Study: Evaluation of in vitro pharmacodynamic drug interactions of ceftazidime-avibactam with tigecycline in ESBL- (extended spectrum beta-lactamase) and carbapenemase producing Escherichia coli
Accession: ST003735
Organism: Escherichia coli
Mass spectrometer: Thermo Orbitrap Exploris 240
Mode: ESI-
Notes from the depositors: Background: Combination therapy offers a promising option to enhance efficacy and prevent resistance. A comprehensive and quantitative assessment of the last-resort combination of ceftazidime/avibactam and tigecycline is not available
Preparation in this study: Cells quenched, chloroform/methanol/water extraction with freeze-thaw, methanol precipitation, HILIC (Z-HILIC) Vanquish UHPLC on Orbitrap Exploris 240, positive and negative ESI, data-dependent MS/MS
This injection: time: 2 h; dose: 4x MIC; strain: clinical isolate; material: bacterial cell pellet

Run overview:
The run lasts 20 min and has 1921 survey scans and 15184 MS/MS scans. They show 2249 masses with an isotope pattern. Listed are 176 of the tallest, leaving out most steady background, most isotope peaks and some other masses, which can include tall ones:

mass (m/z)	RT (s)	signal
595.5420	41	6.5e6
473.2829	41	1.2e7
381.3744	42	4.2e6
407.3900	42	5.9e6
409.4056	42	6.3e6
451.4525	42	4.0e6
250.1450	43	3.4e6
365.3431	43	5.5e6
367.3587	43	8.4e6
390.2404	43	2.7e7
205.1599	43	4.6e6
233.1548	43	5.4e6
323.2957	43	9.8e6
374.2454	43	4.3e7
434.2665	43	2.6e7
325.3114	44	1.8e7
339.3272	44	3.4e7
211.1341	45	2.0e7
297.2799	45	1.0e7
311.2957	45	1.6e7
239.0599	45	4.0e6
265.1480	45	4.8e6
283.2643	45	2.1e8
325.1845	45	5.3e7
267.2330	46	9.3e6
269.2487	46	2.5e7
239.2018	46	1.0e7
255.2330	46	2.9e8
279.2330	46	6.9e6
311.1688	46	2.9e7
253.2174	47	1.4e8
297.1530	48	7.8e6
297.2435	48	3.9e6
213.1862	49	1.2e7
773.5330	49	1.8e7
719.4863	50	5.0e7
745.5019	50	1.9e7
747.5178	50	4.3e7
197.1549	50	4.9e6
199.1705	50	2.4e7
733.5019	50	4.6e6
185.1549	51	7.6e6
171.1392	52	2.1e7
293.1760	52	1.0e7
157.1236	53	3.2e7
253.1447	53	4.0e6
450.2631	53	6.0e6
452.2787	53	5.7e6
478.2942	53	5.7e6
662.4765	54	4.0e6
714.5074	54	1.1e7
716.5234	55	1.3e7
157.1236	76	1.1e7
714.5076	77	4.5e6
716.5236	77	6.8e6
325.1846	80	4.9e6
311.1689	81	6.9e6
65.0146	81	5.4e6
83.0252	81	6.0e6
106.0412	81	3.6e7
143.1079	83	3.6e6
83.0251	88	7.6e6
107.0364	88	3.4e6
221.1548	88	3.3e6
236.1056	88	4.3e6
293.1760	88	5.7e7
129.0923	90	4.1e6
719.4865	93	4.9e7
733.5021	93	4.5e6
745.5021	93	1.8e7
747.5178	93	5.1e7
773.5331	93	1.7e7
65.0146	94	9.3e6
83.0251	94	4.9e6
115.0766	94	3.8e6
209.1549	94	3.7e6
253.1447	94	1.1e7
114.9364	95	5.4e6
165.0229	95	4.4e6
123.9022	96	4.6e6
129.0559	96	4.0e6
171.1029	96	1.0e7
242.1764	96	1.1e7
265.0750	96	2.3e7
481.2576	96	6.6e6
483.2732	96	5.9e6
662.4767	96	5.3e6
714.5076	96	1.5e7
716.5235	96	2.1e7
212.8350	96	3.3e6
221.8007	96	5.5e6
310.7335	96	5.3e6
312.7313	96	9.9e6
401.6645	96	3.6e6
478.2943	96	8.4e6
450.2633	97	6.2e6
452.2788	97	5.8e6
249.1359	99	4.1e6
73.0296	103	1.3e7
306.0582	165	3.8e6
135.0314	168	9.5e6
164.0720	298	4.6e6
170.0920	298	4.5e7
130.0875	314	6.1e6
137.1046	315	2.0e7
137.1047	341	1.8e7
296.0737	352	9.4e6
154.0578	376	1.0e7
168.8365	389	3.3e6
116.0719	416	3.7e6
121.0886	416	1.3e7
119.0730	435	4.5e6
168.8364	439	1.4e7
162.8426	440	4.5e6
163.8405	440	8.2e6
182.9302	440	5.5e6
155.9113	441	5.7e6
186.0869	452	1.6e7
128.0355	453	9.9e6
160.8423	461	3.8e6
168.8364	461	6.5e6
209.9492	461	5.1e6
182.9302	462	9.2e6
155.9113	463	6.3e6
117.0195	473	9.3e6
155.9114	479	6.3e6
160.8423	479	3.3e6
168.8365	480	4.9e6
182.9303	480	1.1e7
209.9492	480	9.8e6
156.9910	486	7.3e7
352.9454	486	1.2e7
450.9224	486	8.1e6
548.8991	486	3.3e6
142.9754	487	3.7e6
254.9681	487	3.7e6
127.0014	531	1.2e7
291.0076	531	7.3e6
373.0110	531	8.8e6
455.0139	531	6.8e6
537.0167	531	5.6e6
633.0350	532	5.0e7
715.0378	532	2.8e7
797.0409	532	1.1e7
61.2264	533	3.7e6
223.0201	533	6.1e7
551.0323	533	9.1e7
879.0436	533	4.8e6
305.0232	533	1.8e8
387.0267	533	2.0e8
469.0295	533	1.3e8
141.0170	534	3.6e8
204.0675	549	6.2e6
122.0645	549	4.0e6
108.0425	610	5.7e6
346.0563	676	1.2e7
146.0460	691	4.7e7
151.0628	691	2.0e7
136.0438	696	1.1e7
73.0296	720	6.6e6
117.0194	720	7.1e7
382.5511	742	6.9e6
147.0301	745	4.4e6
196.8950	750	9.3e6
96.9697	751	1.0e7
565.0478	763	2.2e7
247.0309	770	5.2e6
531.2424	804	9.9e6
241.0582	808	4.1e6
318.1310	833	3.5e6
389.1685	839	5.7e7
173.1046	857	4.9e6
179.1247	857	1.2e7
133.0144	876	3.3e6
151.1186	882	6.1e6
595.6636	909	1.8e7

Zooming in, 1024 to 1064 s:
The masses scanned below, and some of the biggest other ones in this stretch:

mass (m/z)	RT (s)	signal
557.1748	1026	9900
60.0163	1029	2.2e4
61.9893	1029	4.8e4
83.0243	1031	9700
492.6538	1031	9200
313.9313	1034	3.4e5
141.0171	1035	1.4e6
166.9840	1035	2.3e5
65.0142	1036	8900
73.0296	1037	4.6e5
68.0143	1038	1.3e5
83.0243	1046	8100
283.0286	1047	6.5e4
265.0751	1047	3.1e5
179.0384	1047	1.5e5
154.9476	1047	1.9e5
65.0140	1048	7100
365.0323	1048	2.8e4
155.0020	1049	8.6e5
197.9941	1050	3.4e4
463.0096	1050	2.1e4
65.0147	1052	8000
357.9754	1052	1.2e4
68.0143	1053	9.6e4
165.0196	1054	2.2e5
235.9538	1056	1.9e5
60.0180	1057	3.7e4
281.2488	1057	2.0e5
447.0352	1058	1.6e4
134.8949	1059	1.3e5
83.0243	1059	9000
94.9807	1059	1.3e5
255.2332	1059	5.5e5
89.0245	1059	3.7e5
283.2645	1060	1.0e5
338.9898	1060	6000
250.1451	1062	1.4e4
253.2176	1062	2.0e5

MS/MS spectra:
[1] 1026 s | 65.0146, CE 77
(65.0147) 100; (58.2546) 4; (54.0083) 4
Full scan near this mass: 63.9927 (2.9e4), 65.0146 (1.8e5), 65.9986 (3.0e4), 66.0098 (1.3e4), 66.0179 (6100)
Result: Composition C3HN2-; not identified further. This scan alone may not settle the call.

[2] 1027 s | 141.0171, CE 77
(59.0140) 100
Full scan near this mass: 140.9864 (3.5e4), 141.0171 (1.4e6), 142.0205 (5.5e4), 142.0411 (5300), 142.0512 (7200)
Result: Tentative composition C4H6NaO4-. Another ion of the same compound would help confirm this. (p = 0.81).
Peak assignments: 59.0140: C2H3O2- (C2H3NaO2 lost)

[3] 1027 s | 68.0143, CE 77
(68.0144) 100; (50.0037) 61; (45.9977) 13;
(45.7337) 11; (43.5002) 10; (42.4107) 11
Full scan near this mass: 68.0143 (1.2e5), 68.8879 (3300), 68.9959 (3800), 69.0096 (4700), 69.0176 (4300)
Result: Likely formula C3H3NO ([M-H]-, ion C3H2NO-). This scan alone may not settle the call. (p = 0.90).
Structure candidates for C3H3NO [M-H]-, most likely first: 4% 2-aminocycloprop-2-en-1-one, Nc1cc1=O; 4% Propiolamide, C#CC(N)=O; 3% Acetyl cyanide, CC(=O)C#N; 89% none of these
Peak assignments: 50.0037: C3N- (H2O lost); 68.0144: C3H2NO- (precursor)

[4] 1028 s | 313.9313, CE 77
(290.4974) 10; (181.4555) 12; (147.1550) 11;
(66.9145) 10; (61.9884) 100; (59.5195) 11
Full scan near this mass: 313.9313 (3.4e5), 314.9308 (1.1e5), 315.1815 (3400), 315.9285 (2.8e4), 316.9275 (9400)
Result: Reads as inorganic or metal-containing ion. This scan alone may not settle the call. (p = 0.78)

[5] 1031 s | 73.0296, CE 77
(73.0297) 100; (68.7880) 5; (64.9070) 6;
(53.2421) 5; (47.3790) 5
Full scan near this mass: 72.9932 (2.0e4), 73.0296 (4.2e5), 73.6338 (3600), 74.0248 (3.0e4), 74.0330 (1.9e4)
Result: Composition C3H5O2-; not identified further. This scan alone may not settle the call.

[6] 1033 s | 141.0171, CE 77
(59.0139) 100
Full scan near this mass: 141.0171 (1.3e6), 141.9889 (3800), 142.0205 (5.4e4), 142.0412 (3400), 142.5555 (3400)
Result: Composition C4H6NaO4-; not identified further. Another ion of the same compound would help confirm this. (p = 0.92).
Peak assignments: 59.0139: C2H3O2- (C2H3NaO2 lost)

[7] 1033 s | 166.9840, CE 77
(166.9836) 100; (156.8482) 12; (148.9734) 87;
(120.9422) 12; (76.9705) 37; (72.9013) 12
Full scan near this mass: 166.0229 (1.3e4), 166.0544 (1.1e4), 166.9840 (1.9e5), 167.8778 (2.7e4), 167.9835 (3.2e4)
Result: Tentative composition C4H7O3S2-. This scan alone may not settle the call. (p = 0.84).
Peak assignments: 76.9705: CHO2S- (C3H6OS lost); 120.9422: C2HO2S2- (C2H6O lost); 148.9734: C4H5O2S2- (H2O lost); 166.9836: C4H7O3S2- (precursor)

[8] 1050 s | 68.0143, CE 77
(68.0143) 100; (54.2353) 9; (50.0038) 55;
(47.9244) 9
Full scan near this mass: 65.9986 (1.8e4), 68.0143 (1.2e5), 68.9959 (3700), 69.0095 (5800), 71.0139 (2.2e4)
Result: Likely formula C3H3NO ([M-H]-, ion C3H2NO-). (p = 0.92).
Peak assignments: 50.0038: C3N- (H2O lost); 68.0143: C3H2NO- (precursor)

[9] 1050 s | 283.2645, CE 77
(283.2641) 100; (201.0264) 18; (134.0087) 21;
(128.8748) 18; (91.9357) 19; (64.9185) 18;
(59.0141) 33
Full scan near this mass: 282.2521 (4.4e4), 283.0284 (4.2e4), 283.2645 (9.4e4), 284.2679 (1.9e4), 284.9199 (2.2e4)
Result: Likely formula C18H36O2 ([M-H]-, ion C18H35O2-).

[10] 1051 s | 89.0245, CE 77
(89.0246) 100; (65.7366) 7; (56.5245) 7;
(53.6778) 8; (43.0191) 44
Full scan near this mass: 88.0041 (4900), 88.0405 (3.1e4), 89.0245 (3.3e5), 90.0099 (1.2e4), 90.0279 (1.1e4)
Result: Composition C3H5O3-; not identified further. This scan alone may not settle the call. (p = 0.98).
Peak assignments: 43.0191: C2H3O- (CH2O2 lost); 89.0246: C3H5O3- (precursor)

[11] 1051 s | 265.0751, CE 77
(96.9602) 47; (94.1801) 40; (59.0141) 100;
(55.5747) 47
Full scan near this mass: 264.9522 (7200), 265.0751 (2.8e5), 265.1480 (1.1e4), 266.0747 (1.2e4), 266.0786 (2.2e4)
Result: Likely formula C10H18O6S ([M-H]-, ion C10H17O6S-). This scan alone may not settle the call. (p = 0.74).
Peak assignments: 59.0141: C2H3O2-; 96.9602: HO4S- (C10H16O2 lost)

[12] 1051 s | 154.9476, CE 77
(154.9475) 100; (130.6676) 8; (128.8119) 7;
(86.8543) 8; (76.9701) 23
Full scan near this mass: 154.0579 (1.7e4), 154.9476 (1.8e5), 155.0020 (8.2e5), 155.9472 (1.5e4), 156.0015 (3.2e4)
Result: Composition C2H3O4S2-; not identified further. This scan alone may not settle the call. The spectrum may be mixed.

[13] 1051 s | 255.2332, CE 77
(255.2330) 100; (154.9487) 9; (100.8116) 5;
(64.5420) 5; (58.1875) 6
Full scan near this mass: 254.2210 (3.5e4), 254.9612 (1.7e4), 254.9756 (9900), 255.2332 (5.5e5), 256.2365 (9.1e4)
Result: Composition C16H31O2-; not identified further. This scan alone may not settle the call.

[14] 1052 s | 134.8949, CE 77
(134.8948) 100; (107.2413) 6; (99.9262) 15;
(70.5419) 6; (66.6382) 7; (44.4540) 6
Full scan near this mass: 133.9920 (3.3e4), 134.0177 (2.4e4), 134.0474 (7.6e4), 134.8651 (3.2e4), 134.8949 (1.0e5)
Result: Reads as inorganic or metal-containing ion. This scan alone may not settle the call. (p = 0.78)

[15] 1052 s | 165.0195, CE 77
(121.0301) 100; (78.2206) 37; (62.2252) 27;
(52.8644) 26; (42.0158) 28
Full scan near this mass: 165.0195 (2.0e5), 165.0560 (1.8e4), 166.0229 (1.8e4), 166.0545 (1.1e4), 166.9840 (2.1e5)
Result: Composition C8H5O4-; not identified further. This scan alone may not settle the call. Much of the strong signal is not assigned to this ion.

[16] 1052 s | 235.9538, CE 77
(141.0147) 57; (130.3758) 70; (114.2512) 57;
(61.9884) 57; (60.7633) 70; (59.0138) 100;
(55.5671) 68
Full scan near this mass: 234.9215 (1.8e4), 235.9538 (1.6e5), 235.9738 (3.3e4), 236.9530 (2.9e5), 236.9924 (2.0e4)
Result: Reads as inorganic or metal-containing ion. This scan alone may not settle the call. (p = 0.78)

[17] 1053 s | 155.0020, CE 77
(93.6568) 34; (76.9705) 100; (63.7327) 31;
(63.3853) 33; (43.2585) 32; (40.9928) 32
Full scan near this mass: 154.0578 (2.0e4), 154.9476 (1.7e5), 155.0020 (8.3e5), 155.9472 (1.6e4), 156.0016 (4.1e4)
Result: Tentative composition C3H7O5S-. This scan alone may not settle the call.

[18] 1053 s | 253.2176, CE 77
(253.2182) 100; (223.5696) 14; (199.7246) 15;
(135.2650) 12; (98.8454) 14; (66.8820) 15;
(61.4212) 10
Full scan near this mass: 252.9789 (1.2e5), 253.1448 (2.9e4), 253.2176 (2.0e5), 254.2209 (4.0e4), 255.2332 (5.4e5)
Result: Tentative composition C16H29O2-. This scan alone may not settle the call.

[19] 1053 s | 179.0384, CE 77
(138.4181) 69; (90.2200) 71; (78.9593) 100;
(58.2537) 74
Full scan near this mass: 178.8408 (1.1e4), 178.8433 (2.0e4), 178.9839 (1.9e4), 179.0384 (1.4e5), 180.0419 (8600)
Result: Reads as inorganic or metal-containing ion. This scan alone may not settle the call. (p = 0.78)

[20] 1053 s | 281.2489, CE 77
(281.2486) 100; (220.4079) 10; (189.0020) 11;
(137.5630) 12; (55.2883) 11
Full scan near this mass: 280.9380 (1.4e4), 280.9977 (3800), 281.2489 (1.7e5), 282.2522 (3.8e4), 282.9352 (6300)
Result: Composition C18H33O2-; not identified further. This scan alone may not settle the call.

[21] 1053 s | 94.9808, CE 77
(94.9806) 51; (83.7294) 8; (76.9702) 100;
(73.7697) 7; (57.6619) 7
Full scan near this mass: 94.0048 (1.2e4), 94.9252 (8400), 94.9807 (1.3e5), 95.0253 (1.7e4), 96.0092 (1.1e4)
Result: Composition CH3O3S-; not identified further. This scan alone may not settle the call. (p = 0.93).
Structure candidates for CH4O3S [M-H]-, most likely first: 7% C=S(=O)(O)O; 4% Methanesulfonic acid, CS(=O)(=O)O; 89% none of these
Peak assignments: 76.9702: CHO2S- (H2O lost); 94.9806: CH3O3S- (precursor)

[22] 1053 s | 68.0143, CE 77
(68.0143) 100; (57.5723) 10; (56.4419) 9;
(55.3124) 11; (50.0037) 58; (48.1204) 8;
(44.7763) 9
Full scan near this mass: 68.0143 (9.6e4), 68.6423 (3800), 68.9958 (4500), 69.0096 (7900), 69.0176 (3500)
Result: Likely formula C3H3NO ([M-H]-, ion C3H2NO-). This scan alone may not settle the call. (p = 0.84).
Peak assignments: 50.0037: C3N- (H2O lost); 68.0143: C3H2NO- (precursor)

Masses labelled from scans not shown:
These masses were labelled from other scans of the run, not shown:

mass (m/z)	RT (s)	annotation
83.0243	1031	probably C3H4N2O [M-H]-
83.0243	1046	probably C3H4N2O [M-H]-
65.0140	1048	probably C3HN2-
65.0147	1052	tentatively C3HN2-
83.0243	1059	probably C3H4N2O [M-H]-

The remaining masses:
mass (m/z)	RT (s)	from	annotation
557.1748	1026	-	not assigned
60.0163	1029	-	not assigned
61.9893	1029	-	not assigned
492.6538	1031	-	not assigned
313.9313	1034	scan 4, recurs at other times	probably an inorganic or metal-containing ion (perhaps background, or a peak's tail)
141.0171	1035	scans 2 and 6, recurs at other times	tentatively C4H6NaO4- (perhaps background, or a peak's tail)
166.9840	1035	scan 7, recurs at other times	tentatively C4H7O3S2- (perhaps background, or a peak's tail)
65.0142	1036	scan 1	probably C3HN2-
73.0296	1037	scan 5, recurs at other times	probably C3H5O2- (perhaps background, or a peak's tail)
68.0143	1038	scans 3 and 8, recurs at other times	probably C3H3NO [M-H]- (perhaps background, or a peak's tail)
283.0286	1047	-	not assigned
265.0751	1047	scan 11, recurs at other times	probably C10H18O6S [M-H]- (perhaps background, or a peak's tail)
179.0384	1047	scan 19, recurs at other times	probably an inorganic or metal-containing ion (perhaps background, or a peak's tail)
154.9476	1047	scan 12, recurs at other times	probably C2H3O4S2- (the spectrum may be mixed) (perhaps background, or a peak's tail)
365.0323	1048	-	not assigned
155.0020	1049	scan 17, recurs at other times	tentatively C3H7O5S- (perhaps background, or a peak's tail)
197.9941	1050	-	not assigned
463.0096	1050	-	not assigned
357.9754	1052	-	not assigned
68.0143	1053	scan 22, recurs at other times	probably C3H3NO [M-H]- (perhaps background, or a peak's tail)
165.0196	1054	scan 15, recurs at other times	probably C8H5O4- (the spectrum may be mixed) (perhaps background, or a peak's tail)
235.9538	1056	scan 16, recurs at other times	probably an inorganic or metal-containing ion (perhaps background, or a peak's tail)
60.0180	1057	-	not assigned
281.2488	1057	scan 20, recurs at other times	probably C18H33O2- (perhaps background, or a peak's tail)
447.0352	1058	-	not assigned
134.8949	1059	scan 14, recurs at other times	probably an inorganic or metal-containing ion (perhaps background, or a peak's tail)
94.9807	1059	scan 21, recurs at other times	probably CH3O3S- (perhaps background, or a peak's tail)
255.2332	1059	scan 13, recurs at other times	probably C16H31O2- (perhaps background, or a peak's tail)
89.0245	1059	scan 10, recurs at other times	probably C3H5O3- (perhaps background, or a peak's tail)
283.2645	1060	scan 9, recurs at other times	probably C18H36O2 [M-H]- (perhaps background, or a peak's tail)
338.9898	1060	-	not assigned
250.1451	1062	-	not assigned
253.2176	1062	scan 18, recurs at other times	tentatively C16H29O2- (perhaps background, or a peak's tail)